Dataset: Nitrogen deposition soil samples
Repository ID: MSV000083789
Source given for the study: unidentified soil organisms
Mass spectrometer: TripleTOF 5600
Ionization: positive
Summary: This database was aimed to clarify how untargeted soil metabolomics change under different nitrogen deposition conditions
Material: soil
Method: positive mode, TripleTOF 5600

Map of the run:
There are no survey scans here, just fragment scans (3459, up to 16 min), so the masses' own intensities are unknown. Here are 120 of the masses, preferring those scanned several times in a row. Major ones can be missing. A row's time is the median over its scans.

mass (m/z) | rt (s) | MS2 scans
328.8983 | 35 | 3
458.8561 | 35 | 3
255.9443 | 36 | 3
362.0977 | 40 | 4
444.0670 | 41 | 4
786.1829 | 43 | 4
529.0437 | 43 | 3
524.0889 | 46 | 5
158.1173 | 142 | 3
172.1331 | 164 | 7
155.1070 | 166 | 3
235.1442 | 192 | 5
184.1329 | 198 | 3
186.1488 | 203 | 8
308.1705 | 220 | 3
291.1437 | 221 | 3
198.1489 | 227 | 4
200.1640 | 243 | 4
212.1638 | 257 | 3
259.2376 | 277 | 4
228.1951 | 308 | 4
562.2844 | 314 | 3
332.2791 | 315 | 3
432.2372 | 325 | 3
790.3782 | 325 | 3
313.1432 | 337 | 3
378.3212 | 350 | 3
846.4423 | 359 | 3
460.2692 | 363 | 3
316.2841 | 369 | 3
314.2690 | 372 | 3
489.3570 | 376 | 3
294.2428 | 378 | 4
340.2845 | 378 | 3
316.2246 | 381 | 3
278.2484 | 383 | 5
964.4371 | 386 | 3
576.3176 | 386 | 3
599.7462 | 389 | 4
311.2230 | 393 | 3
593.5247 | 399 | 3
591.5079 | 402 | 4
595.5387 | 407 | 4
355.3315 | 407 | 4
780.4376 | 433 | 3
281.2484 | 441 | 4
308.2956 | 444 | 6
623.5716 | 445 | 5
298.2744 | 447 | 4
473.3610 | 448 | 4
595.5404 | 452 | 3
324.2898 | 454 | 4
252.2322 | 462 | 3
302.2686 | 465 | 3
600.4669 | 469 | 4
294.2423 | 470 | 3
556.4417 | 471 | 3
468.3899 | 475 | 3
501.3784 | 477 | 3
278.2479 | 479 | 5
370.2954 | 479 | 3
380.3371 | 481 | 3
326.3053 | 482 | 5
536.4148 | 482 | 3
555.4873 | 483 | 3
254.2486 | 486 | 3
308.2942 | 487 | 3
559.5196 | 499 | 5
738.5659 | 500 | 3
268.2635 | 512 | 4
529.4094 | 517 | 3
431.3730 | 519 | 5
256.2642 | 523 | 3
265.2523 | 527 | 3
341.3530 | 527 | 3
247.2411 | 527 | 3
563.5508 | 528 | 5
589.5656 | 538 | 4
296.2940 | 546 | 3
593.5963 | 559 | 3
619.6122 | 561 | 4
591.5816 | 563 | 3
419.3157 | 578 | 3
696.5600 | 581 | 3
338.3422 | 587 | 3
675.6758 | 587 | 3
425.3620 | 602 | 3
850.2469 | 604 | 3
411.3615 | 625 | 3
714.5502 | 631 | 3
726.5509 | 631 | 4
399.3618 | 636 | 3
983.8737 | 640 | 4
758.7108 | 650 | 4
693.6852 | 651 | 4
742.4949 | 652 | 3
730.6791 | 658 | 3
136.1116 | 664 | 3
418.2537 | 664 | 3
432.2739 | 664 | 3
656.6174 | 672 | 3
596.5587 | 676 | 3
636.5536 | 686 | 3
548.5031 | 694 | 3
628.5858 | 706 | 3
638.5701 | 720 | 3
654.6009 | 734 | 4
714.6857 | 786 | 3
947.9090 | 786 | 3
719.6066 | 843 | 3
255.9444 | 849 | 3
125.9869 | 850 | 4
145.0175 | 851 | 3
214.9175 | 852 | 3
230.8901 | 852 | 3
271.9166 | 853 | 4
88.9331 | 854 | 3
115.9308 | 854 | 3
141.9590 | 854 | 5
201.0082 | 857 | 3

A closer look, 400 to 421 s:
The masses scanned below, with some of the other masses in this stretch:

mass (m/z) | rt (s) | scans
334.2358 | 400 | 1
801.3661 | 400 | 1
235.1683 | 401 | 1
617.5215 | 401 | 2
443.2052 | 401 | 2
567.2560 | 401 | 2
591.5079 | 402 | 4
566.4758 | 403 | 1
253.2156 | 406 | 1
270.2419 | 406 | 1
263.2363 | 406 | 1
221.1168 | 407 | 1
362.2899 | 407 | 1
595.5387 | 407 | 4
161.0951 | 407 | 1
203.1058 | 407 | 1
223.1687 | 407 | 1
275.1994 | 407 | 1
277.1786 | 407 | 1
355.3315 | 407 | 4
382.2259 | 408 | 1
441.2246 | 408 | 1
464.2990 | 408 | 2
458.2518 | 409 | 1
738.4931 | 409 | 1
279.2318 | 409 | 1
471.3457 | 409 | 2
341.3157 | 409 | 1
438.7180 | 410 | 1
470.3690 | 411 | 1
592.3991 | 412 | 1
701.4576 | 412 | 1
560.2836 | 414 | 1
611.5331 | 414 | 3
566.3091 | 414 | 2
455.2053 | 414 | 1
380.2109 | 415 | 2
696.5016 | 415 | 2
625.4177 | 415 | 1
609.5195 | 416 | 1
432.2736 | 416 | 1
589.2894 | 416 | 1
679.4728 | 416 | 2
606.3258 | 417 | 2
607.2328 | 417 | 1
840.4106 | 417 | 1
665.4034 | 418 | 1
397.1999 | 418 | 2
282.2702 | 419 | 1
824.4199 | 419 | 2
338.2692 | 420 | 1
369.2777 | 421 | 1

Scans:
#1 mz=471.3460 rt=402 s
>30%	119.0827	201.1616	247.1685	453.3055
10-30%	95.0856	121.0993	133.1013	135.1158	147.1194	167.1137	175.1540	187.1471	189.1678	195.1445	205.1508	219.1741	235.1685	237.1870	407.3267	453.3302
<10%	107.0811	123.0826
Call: Composition C30H47O4+; not identified further. Much of the strong signal is not assigned to this ion.

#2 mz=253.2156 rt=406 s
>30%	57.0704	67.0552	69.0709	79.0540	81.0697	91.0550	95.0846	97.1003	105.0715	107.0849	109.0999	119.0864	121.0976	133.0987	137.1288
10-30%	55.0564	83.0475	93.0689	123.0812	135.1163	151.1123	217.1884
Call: Composition C16H29O2+; not identified further.
Peak assignments: 151.1123 C10H15O+; 135.1163 C10H15+; 123.0812 C8H11O+; 119.0864 C9H11+; 107.0849 C8H11+; 97.1003 C7H13+; 95.0846 C7H11+; 93.0689 C7H9+; 91.0550 C7H7+; 81.0697 C6H9+; 79.0540 C6H7+; 69.0709 C5H9+; 67.0552 C5H7+; 57.0704 C4H9+

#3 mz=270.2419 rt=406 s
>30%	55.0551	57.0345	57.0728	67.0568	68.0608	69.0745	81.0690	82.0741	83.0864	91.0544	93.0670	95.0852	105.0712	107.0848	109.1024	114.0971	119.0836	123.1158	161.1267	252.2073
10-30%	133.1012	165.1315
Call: Composition C16H32NO2+; not identified further.
Peak assignments: 133.1012 C10H13+; 109.1024 C8H13+; 107.0848 C8H11+; 105.0712 C8H9+; 95.0852 C7H11+; 91.0544 C7H7+; 83.0864 C6H11+; 81.0690 C6H9+; 57.0345 C3H5O+; 55.0551 C4H7+

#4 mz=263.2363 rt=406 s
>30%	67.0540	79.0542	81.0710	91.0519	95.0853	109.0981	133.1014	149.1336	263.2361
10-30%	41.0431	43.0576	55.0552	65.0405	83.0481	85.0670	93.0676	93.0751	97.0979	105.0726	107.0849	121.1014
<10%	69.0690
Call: Composition C18H31O+; not identified further. Class: Fatty Acyls.
Peak assignments: 263.2361 C18H31O+ precursor; 149.1336 C11H17+; 133.1014 C10H13+; 121.1014 C9H13+; 107.0849 C8H11+; 95.0853 C7H11+; 83.0481 C5H7O+; 81.0710 C6H9+; 79.0542 C6H7+; 69.0690 C5H9+; 67.0540 C5H7+; 55.0552 C4H7+

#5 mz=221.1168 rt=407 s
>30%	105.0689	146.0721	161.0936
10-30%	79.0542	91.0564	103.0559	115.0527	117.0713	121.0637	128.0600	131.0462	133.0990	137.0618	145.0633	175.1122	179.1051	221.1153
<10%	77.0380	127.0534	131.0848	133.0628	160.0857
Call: Composition C13H17O3+; not identified further. Another ion of the same compound would help confirm this. Much of the strong signal is not assigned to this ion.

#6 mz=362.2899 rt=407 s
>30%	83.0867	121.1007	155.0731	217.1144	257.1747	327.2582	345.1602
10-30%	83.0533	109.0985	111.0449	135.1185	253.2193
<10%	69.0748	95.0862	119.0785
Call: Low-mass fragments fit 95.0862 C7H11+, 83.0867 C6H11+.

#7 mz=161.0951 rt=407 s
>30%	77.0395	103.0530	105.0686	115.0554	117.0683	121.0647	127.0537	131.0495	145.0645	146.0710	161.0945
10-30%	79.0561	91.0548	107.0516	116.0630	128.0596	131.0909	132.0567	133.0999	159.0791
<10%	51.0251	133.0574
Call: Mass differences fit CO to 133.0999. Low-mass fragments fit 115.0554 C9H7+, 91.0548 C7H7+, 77.0395 C6H5+. Often a marker: 91.0548 (benzyl or tropylium); isomers are possible.

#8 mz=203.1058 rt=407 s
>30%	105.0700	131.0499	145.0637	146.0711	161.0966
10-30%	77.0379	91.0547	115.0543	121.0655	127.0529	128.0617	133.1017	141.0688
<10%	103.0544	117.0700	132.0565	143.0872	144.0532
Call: Composition C13H15O2+; not identified further.
Peak assignments: 161.0966 C11H13O+ loss of C2H2O; 143.0872 C11H11+ loss of C2H4O2; 133.1017 C10H13+ loss of C3H2O2; 131.0499 C9H7O+ loss of C4H8O; 128.0617 C10H8+•; 121.0655 C8H9O+ loss of C5H6O; 117.0700 C9H9+ loss of C4H6O2; 115.0543 C9H7+ loss of C4H8O2; 105.0700 C8H9+ loss of C5H6O2; 103.0544 C8H7+; 91.0547 C7H7+; 77.0379 C6H5+

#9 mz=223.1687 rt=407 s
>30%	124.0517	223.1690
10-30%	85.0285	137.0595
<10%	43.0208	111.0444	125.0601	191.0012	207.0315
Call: Likely formula C14H22O2 ([M+H]+, ion C14H23O2+).
Peak assignments: 223.1690 C14H23O2+ precursor; 137.0595 C8H9O2+ loss of C6H14; 125.0601 C7H9O2+ loss of C7H14; 124.0517 C7H8O2+•; 111.0444 C6H7O2+; 85.0285 C4H5O2+

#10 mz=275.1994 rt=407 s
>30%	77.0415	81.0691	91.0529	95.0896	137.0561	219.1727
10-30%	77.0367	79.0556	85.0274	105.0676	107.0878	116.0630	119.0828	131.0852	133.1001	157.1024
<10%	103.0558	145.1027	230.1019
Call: Low-mass fragments fit 79.0556 C6H7+.

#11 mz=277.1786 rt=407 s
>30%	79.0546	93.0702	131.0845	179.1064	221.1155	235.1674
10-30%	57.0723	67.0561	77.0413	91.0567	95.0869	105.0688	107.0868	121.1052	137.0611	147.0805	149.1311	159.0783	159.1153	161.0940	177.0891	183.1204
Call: Mass differences fit C2H2O to 235.1674, C4H8 to 221.1155. Low-mass fragments fit 107.0868 C8H11+, 95.0869 C7H11+, 93.0702 C7H9+, 79.0546 C6H7+.

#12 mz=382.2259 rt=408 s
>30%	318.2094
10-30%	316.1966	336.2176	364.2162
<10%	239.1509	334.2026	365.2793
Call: Best ion formula, uncertain: C17H36NO6S+.
Peak assignments: 364.2162 C17H34NO5S+ loss of H2O; 318.2094 C16H32NO3S+ loss of CH2O2 + H2O; 316.1966 C16H30NO3S+; 239.1509 C10H23O6+

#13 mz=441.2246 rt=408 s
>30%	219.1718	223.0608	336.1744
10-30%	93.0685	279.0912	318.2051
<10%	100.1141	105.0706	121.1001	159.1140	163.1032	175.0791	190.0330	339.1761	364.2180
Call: Best ion formula, uncertain: C26H33O6+. Another ion of the same compound would help confirm this.
Peak assignments: 339.1761 C25H23O+; 336.1744 C22H24O3+•; 223.0608 C11H11O5+; 105.0706 C8H9+

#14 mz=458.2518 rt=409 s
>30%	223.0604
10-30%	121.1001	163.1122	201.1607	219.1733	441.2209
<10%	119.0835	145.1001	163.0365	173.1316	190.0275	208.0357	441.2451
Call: Likely formula C26H32O6 ([M+NH4]+, ion C26H36NO6+).
Peak assignments: 223.0604 C11H11O5+; 219.1733 C15H23O+; 173.1316 C13H17+; 163.1122 C11H15O+

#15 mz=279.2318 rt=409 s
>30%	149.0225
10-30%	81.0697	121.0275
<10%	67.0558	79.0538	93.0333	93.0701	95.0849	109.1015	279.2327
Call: Composition C18H31O2+; not identified further. Much of the strong signal is not assigned to this ion.

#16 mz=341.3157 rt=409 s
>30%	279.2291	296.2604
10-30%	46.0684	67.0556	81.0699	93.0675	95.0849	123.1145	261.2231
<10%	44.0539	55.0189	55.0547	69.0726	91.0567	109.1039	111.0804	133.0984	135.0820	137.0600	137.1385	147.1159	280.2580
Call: Mass differences fit C2H7N to 296.2604. Low-mass fragments fit 81.0699 C6H9+, 67.0556 C5H7+, 55.0547 C4H7+, 55.0189 C3H3O+.

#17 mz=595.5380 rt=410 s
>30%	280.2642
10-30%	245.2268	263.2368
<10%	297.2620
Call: Best ion formula, uncertain: C36H71N2O4+.
Peak assignments: 280.2642 C18H34NO+; 263.2368 C18H31O+; 245.2268 C18H29+

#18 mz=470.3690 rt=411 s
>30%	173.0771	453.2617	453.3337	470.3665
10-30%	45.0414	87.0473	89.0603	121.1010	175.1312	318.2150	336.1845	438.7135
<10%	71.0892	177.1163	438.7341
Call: Composition C23H52NO8+; not identified further. This scan alone may not settle the call.

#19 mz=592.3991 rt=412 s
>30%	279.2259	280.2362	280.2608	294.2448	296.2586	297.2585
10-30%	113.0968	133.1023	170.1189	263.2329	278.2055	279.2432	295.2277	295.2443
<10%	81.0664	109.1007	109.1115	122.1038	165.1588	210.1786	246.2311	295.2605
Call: Low-mass fragments fit 170.1189 C9H16NO2+, 133.1023 C10H13+.

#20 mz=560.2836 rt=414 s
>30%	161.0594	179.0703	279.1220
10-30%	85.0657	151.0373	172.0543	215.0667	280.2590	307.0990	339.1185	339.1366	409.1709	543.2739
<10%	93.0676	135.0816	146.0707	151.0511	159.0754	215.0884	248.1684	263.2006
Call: Low-mass fragments fit 135.0816 C9H11O+, 85.0657 C5H9O+.

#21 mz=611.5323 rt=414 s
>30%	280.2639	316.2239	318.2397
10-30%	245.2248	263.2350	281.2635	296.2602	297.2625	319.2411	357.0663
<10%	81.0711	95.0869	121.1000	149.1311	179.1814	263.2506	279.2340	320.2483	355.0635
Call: Low-mass fragments fit 95.0869 C7H11+, 81.0711 C6H9+.

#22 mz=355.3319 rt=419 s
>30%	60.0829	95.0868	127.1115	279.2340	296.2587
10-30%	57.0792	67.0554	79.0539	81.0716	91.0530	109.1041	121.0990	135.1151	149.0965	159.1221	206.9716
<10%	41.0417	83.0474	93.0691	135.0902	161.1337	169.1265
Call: Best ion formula, uncertain: C21H43N2O2+. Much of the strong signal is not assigned to this ion.

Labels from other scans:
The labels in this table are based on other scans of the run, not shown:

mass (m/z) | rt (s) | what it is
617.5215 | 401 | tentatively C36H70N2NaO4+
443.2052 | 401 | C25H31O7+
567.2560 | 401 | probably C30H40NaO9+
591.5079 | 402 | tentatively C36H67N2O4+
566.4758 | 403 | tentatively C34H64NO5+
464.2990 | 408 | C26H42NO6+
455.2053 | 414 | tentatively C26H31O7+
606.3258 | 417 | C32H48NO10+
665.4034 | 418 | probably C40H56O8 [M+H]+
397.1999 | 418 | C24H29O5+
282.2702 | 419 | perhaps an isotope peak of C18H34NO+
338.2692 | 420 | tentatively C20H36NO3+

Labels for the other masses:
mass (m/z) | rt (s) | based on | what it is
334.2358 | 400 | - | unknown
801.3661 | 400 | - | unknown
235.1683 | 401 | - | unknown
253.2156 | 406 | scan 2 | C16H29O2+
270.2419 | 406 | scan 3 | C16H32NO2+
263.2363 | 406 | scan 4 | C18H31O+
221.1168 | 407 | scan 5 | probably C13H17O3+ (the spectrum may be mixed)
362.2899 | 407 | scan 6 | unknown
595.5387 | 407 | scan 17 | tentatively C36H71N2O4+
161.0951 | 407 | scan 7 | unknown
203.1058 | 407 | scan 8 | C13H15O2+
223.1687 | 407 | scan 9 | probably C14H22O2 [M+H]+
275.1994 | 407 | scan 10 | unknown
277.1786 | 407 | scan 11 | unknown
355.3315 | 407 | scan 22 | tentatively C21H43N2O2+ (the spectrum may be mixed)
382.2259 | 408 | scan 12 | tentatively C17H36NO6S+
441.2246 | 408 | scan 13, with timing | probably [M+H]+ of the molecule that gives 458.2518 (C26H32O6)
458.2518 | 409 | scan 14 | probably C26H32O6 [M+NH4]+
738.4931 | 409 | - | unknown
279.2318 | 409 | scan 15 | probably C18H31O2+ (the spectrum may be mixed)
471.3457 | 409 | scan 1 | probably C30H47O4+ (the spectrum may be mixed)
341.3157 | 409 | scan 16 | unknown
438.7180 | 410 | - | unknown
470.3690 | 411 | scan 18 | probably C23H52NO8+
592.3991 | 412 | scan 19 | unknown
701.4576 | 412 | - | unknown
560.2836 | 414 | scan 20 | unknown
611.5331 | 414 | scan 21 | unknown
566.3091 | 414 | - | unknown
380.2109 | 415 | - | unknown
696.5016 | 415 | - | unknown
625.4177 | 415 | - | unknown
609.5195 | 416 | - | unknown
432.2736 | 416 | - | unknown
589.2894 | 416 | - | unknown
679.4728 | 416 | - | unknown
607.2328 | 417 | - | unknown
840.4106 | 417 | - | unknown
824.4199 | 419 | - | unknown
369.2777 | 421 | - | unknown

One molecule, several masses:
- At 409 s, 2 masses probably come from one molecule, C26H32O6: 458.2518 [M+NH4]+ and 441.2246 [M+H]+.